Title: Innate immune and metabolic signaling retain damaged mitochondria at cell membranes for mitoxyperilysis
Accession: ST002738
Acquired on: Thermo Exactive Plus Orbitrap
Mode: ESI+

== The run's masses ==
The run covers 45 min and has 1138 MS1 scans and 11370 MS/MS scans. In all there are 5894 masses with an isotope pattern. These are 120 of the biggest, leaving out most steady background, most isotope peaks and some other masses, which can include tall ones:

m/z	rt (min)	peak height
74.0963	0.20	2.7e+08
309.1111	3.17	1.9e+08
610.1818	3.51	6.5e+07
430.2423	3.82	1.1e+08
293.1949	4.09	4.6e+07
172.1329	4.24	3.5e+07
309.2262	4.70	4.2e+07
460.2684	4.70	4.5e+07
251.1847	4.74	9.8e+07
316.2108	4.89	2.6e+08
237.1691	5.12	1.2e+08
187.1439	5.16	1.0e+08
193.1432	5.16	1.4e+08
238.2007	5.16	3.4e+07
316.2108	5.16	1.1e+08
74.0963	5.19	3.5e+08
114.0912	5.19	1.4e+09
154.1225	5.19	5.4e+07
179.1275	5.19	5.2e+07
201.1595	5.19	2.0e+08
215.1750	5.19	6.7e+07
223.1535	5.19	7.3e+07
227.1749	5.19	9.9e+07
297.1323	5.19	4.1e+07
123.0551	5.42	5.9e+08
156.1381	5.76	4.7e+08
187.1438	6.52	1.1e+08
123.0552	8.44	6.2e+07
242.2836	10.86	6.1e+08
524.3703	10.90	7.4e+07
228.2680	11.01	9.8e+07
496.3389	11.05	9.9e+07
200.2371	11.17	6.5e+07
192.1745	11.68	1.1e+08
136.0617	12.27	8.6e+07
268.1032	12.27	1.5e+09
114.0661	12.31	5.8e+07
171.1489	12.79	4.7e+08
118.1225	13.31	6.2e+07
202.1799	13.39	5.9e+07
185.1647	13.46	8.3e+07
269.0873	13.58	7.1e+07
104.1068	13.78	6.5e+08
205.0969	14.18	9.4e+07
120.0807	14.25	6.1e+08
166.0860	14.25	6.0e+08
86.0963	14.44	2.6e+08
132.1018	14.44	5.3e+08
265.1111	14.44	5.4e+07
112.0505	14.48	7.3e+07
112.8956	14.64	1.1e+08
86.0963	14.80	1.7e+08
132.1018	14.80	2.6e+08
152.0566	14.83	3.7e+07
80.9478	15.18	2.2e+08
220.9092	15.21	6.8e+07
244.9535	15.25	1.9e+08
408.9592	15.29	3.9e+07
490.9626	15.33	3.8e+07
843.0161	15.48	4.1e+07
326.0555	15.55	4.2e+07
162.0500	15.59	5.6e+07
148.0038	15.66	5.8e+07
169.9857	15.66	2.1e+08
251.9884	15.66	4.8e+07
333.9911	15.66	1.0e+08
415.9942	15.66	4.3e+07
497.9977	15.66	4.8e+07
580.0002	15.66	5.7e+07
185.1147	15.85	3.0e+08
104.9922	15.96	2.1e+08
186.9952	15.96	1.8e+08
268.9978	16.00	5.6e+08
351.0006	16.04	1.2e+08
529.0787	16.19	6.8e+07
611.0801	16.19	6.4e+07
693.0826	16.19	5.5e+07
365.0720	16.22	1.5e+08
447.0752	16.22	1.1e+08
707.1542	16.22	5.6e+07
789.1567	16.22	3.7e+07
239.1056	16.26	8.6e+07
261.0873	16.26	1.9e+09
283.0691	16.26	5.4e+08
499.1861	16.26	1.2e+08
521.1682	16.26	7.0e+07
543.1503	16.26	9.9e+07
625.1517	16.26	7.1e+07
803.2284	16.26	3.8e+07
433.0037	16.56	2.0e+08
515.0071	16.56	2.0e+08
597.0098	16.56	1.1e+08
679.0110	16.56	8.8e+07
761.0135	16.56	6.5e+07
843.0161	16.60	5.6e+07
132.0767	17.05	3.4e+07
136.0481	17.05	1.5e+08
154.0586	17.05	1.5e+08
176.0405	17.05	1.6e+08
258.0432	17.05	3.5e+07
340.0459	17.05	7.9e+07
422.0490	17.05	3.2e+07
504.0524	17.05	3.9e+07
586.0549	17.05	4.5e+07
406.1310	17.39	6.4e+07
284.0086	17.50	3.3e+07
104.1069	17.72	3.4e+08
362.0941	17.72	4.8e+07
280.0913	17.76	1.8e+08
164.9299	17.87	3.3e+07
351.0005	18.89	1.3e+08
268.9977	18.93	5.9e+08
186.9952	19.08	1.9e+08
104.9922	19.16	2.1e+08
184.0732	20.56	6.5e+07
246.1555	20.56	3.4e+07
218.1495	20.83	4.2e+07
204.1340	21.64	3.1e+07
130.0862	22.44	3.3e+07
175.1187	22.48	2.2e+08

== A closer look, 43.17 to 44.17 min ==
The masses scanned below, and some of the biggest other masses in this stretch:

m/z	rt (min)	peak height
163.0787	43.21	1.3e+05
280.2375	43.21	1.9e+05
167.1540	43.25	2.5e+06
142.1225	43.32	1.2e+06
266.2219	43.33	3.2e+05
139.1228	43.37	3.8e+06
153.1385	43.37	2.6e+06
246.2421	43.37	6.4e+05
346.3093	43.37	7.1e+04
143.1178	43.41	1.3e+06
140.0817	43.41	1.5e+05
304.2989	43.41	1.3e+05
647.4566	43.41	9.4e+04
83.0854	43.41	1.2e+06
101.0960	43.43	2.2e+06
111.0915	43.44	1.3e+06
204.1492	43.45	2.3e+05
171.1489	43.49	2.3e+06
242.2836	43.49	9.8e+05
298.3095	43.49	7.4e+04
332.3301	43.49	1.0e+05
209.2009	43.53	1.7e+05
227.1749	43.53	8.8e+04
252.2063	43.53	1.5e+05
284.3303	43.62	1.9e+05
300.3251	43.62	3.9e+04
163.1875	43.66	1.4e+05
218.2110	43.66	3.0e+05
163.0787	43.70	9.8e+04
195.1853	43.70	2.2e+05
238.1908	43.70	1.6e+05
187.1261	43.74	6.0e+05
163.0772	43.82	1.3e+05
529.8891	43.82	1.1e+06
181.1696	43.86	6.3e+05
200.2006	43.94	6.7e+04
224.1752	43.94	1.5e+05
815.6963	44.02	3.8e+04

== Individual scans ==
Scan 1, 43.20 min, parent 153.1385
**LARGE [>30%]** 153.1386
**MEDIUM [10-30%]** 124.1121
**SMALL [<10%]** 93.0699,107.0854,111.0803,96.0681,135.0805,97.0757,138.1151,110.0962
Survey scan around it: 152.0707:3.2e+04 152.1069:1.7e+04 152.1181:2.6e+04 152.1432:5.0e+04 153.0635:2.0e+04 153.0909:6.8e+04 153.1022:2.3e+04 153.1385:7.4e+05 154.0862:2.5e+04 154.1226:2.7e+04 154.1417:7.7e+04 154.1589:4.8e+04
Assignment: Fragments: 124.1121 C8H14N+, 107.0854 C8H11+, 97.0757 C5H9N2+, 93.0699 C7H9+. Ion formula C9H17N2+; adduct and structure open. Confidence 0.96.

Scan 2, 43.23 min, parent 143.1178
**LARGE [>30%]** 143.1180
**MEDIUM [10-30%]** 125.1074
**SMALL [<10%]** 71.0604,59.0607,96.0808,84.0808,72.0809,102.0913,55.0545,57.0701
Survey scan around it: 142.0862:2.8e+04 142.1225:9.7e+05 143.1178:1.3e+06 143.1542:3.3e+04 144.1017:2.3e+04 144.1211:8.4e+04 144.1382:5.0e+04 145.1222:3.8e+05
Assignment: Fragment formulas: 125.1074 C7H13N2+, 96.0808 C6H10N+, 84.0808 C5H10N+, 72.0809 C4H10N+, 71.0604 C3H7N2+, 59.0607 C2H7N2+. Ion formula C7H15N2O+; adduct and structure open. Confidence 0.92.

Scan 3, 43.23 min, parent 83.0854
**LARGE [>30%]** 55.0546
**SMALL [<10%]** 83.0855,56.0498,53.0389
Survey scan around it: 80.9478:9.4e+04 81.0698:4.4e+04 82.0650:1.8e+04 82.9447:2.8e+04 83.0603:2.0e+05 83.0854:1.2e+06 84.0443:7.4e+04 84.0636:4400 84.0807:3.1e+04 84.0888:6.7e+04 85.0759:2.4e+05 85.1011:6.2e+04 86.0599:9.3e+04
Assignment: Ion formula C6H11+; adduct and structure open. Confidence 0.99.

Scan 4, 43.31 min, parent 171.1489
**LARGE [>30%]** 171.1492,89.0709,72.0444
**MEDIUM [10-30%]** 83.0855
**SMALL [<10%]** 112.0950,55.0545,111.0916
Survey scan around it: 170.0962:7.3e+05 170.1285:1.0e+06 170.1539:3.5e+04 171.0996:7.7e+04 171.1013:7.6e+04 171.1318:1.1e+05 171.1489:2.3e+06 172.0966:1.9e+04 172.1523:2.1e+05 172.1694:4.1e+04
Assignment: Fragments: 89.0709 C3H9N2O+, 83.0855 C6H11+, 72.0444 C3H6NO+, 55.0545 C4H7+. C9H19N2O+; most likely C9H18N2O as [M+H]+. No structure assigned. Confidence 0.91.
Structure candidates for C9H18N2O [M+H]+, most likely first: 3-Cyclohexyl-1,1-dimethylurea, CN(C)C(=O)NC1CCCCC1 (28%); not listed (72%)

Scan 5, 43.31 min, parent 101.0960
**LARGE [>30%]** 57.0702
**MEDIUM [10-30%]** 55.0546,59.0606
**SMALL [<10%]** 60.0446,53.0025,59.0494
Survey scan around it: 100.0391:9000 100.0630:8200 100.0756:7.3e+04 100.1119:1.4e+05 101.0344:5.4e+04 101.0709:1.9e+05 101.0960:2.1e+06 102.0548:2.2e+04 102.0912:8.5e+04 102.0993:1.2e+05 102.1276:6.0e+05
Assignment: C6H13O+; most likely C6H12O as [M+H]+. No structure assigned. Confidence 0.91. Likely class: Organooxygen compounds.
Structure candidates, most likely first: n-Butyl vinyl ether, C=COCCCC as [M+H]+ (16%); 2-Butoxyethanol, CCCCOCCO as [M+H-H2O]+ (4%); 1-ethenoxy-2-methylpropane, C=COCC(C)C as [M+H]+ (4%); 3-methylpentanal, CCC(C)CC=O as [M+H]+ (3%); 3,3-Dimethylbutyraldehyde, CC(C)(C)CC=O as [M+H]+ (3%); not listed (70%)

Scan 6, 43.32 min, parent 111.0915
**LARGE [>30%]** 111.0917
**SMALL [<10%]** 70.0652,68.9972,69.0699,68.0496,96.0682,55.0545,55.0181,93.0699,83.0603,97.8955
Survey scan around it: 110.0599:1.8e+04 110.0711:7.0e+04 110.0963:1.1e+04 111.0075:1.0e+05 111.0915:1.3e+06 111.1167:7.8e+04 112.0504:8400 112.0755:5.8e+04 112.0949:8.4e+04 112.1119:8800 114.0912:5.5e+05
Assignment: Fragments: 70.0652 C4H8N+, 69.0699 C5H9+, 68.0496 C4H6N+, 55.0545 C4H7+. Ion formula C6H11N2+; adduct and structure open. Confidence 0.97.

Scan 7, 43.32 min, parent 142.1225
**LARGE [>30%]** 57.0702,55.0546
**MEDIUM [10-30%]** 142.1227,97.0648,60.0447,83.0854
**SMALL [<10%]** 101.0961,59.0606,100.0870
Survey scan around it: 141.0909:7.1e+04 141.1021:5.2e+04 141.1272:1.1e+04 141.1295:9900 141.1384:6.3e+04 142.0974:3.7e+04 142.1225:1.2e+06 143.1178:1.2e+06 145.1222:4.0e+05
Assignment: Mass differences fit C2H7N to 97.0648. Tentative composition C8H16NO+. Confidence 0.80.

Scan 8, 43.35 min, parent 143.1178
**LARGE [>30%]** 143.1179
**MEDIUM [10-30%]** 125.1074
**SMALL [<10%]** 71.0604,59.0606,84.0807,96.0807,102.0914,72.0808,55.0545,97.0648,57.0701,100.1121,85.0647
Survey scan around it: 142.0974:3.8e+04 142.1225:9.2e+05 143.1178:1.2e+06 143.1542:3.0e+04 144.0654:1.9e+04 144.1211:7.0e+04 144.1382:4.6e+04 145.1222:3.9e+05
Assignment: Assigned ions: 125.1074 C7H13N2+, 102.0914 C5H12NO+, 96.0807 C6H10N+, 84.0807 C5H10N+, 71.0604 C3H7N2+, 59.0606 C2H7N2+. Ion formula C7H15N2O+; adduct and structure open. Confidence 0.92.

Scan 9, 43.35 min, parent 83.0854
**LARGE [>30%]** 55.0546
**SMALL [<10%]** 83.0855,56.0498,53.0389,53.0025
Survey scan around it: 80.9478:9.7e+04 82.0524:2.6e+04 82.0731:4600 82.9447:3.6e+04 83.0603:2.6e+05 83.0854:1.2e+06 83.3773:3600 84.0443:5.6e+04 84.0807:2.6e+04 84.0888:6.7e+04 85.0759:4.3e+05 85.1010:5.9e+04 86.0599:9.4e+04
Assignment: Ion formula C6H11+; adduct and structure open. Confidence 0.99.

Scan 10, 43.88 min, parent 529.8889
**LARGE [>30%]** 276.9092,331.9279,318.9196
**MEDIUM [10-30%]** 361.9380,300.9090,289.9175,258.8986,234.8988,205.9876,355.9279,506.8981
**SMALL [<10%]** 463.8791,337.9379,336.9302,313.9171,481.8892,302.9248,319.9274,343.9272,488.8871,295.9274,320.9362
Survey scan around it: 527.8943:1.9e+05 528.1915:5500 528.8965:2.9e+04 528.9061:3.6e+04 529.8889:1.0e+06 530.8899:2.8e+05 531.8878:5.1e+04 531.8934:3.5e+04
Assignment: Likely inorganic or metal-containing ion. Confidence 0.80.

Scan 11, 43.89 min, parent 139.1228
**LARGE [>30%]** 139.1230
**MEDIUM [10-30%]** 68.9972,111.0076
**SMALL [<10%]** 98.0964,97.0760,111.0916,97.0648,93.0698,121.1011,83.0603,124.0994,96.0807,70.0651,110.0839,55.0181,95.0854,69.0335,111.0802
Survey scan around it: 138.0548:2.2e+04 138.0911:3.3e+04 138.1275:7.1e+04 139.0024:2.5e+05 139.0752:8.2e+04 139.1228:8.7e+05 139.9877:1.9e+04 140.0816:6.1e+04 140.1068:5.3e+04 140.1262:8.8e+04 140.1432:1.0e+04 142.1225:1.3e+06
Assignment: Mass differences fit C2H4 to 111.0916, C3H6 to 97.0760, C4H8 to 83.0603. Assigned ions: 111.0916 C6H11N2+, 98.0964 C6H12N+, 97.0760 C5H9N2+, 93.0698 C7H9+. Tentative composition C8H15N2+.

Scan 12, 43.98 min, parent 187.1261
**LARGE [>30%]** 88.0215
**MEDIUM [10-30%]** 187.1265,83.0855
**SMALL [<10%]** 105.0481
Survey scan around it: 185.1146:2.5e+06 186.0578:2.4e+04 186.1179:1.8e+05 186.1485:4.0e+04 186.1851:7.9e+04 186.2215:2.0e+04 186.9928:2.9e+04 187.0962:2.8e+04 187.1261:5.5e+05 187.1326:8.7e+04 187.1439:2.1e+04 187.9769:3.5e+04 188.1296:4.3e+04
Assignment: Fragments: 88.0215 C3H6NS+, 83.0855 C6H11+. Likely 3-cyclohexyl-1,1-dimethylthiourea, CN(C)C(=S)NC1CCCCC1 (C9H18N2S, [M+H]+). Confidence 0.74.
Structure candidates for C9H18N2S [M+H]+, most likely first: 3-cyclohexyl-1,1-dimethylthiourea, CN(C)C(=S)NC1CCCCC1 (74%); not listed (26%)

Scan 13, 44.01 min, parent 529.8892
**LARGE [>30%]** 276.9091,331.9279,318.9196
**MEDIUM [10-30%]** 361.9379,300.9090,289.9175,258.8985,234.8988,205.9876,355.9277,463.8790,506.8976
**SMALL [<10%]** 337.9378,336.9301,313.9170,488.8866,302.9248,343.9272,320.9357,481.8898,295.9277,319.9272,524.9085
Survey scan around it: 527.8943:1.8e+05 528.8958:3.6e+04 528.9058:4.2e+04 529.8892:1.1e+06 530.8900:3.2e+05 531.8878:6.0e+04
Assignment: Likely inorganic or metal-containing ion. Confidence 0.80.

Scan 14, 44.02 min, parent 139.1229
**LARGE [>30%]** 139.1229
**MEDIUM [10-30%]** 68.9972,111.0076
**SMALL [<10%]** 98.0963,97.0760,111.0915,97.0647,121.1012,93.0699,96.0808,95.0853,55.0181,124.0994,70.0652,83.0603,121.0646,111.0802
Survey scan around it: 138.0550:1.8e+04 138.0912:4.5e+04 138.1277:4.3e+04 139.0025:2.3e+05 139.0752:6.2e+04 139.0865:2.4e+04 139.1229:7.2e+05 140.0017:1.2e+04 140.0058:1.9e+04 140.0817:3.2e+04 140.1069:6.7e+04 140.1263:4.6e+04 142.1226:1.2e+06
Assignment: Mass differences fit C2H4 to 111.0915, C3H6 to 97.0760. Fragment formulas: 111.0915 C6H11N2+, 98.0963 C6H12N+, 97.0760 C5H9N2+. Tentative composition C8H15N2+.

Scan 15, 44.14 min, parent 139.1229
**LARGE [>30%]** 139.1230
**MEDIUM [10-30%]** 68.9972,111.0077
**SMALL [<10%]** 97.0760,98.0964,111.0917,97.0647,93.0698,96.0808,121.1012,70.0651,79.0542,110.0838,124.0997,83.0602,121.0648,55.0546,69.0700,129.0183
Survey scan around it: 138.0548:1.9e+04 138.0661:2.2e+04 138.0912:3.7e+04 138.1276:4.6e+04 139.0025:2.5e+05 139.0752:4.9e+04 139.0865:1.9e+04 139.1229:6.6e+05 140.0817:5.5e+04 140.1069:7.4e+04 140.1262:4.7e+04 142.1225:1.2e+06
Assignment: Mass differences fit C2H4 to 111.0917, C3H6 to 97.0760. Tentative composition C8H15N2+.

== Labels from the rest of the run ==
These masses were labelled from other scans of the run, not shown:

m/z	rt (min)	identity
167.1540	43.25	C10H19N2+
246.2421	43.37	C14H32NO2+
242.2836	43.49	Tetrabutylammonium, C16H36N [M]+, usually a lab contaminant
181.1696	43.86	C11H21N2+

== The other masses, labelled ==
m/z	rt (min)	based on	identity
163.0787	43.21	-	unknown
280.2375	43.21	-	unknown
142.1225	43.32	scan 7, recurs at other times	tentatively C8H16NO+ (perhaps background, or a peak's tail)
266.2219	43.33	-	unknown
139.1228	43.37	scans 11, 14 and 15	tentatively C8H15N2+
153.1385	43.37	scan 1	C9H17N2+
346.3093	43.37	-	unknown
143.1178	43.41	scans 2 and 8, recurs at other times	C7H15N2O+ (perhaps background, or a peak's tail)
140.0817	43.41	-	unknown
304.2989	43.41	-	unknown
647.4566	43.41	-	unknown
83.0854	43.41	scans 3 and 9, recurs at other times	C6H11+ (perhaps background, or a peak's tail)
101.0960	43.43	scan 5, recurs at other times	probably C6H12O [M+H]+ (perhaps background, or a peak's tail)
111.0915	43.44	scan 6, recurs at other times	C6H11N2+ (perhaps background, or a peak's tail)
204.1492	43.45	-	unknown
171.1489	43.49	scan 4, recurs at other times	probably C9H18N2O [M+H]+ (perhaps background, or a peak's tail)
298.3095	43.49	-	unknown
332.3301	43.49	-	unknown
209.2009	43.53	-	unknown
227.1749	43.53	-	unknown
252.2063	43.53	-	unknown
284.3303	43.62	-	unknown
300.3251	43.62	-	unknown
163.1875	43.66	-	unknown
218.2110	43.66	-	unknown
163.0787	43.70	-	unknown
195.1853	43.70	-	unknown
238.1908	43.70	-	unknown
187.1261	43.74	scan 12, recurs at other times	likely 3-cyclohexyl-1,1-dimethylthiourea, C9H18N2S [M+H]+ (perhaps background, or a peak's tail)
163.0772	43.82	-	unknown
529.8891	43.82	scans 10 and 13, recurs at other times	probably an inorganic or metal-containing ion (perhaps background, or a peak's tail)
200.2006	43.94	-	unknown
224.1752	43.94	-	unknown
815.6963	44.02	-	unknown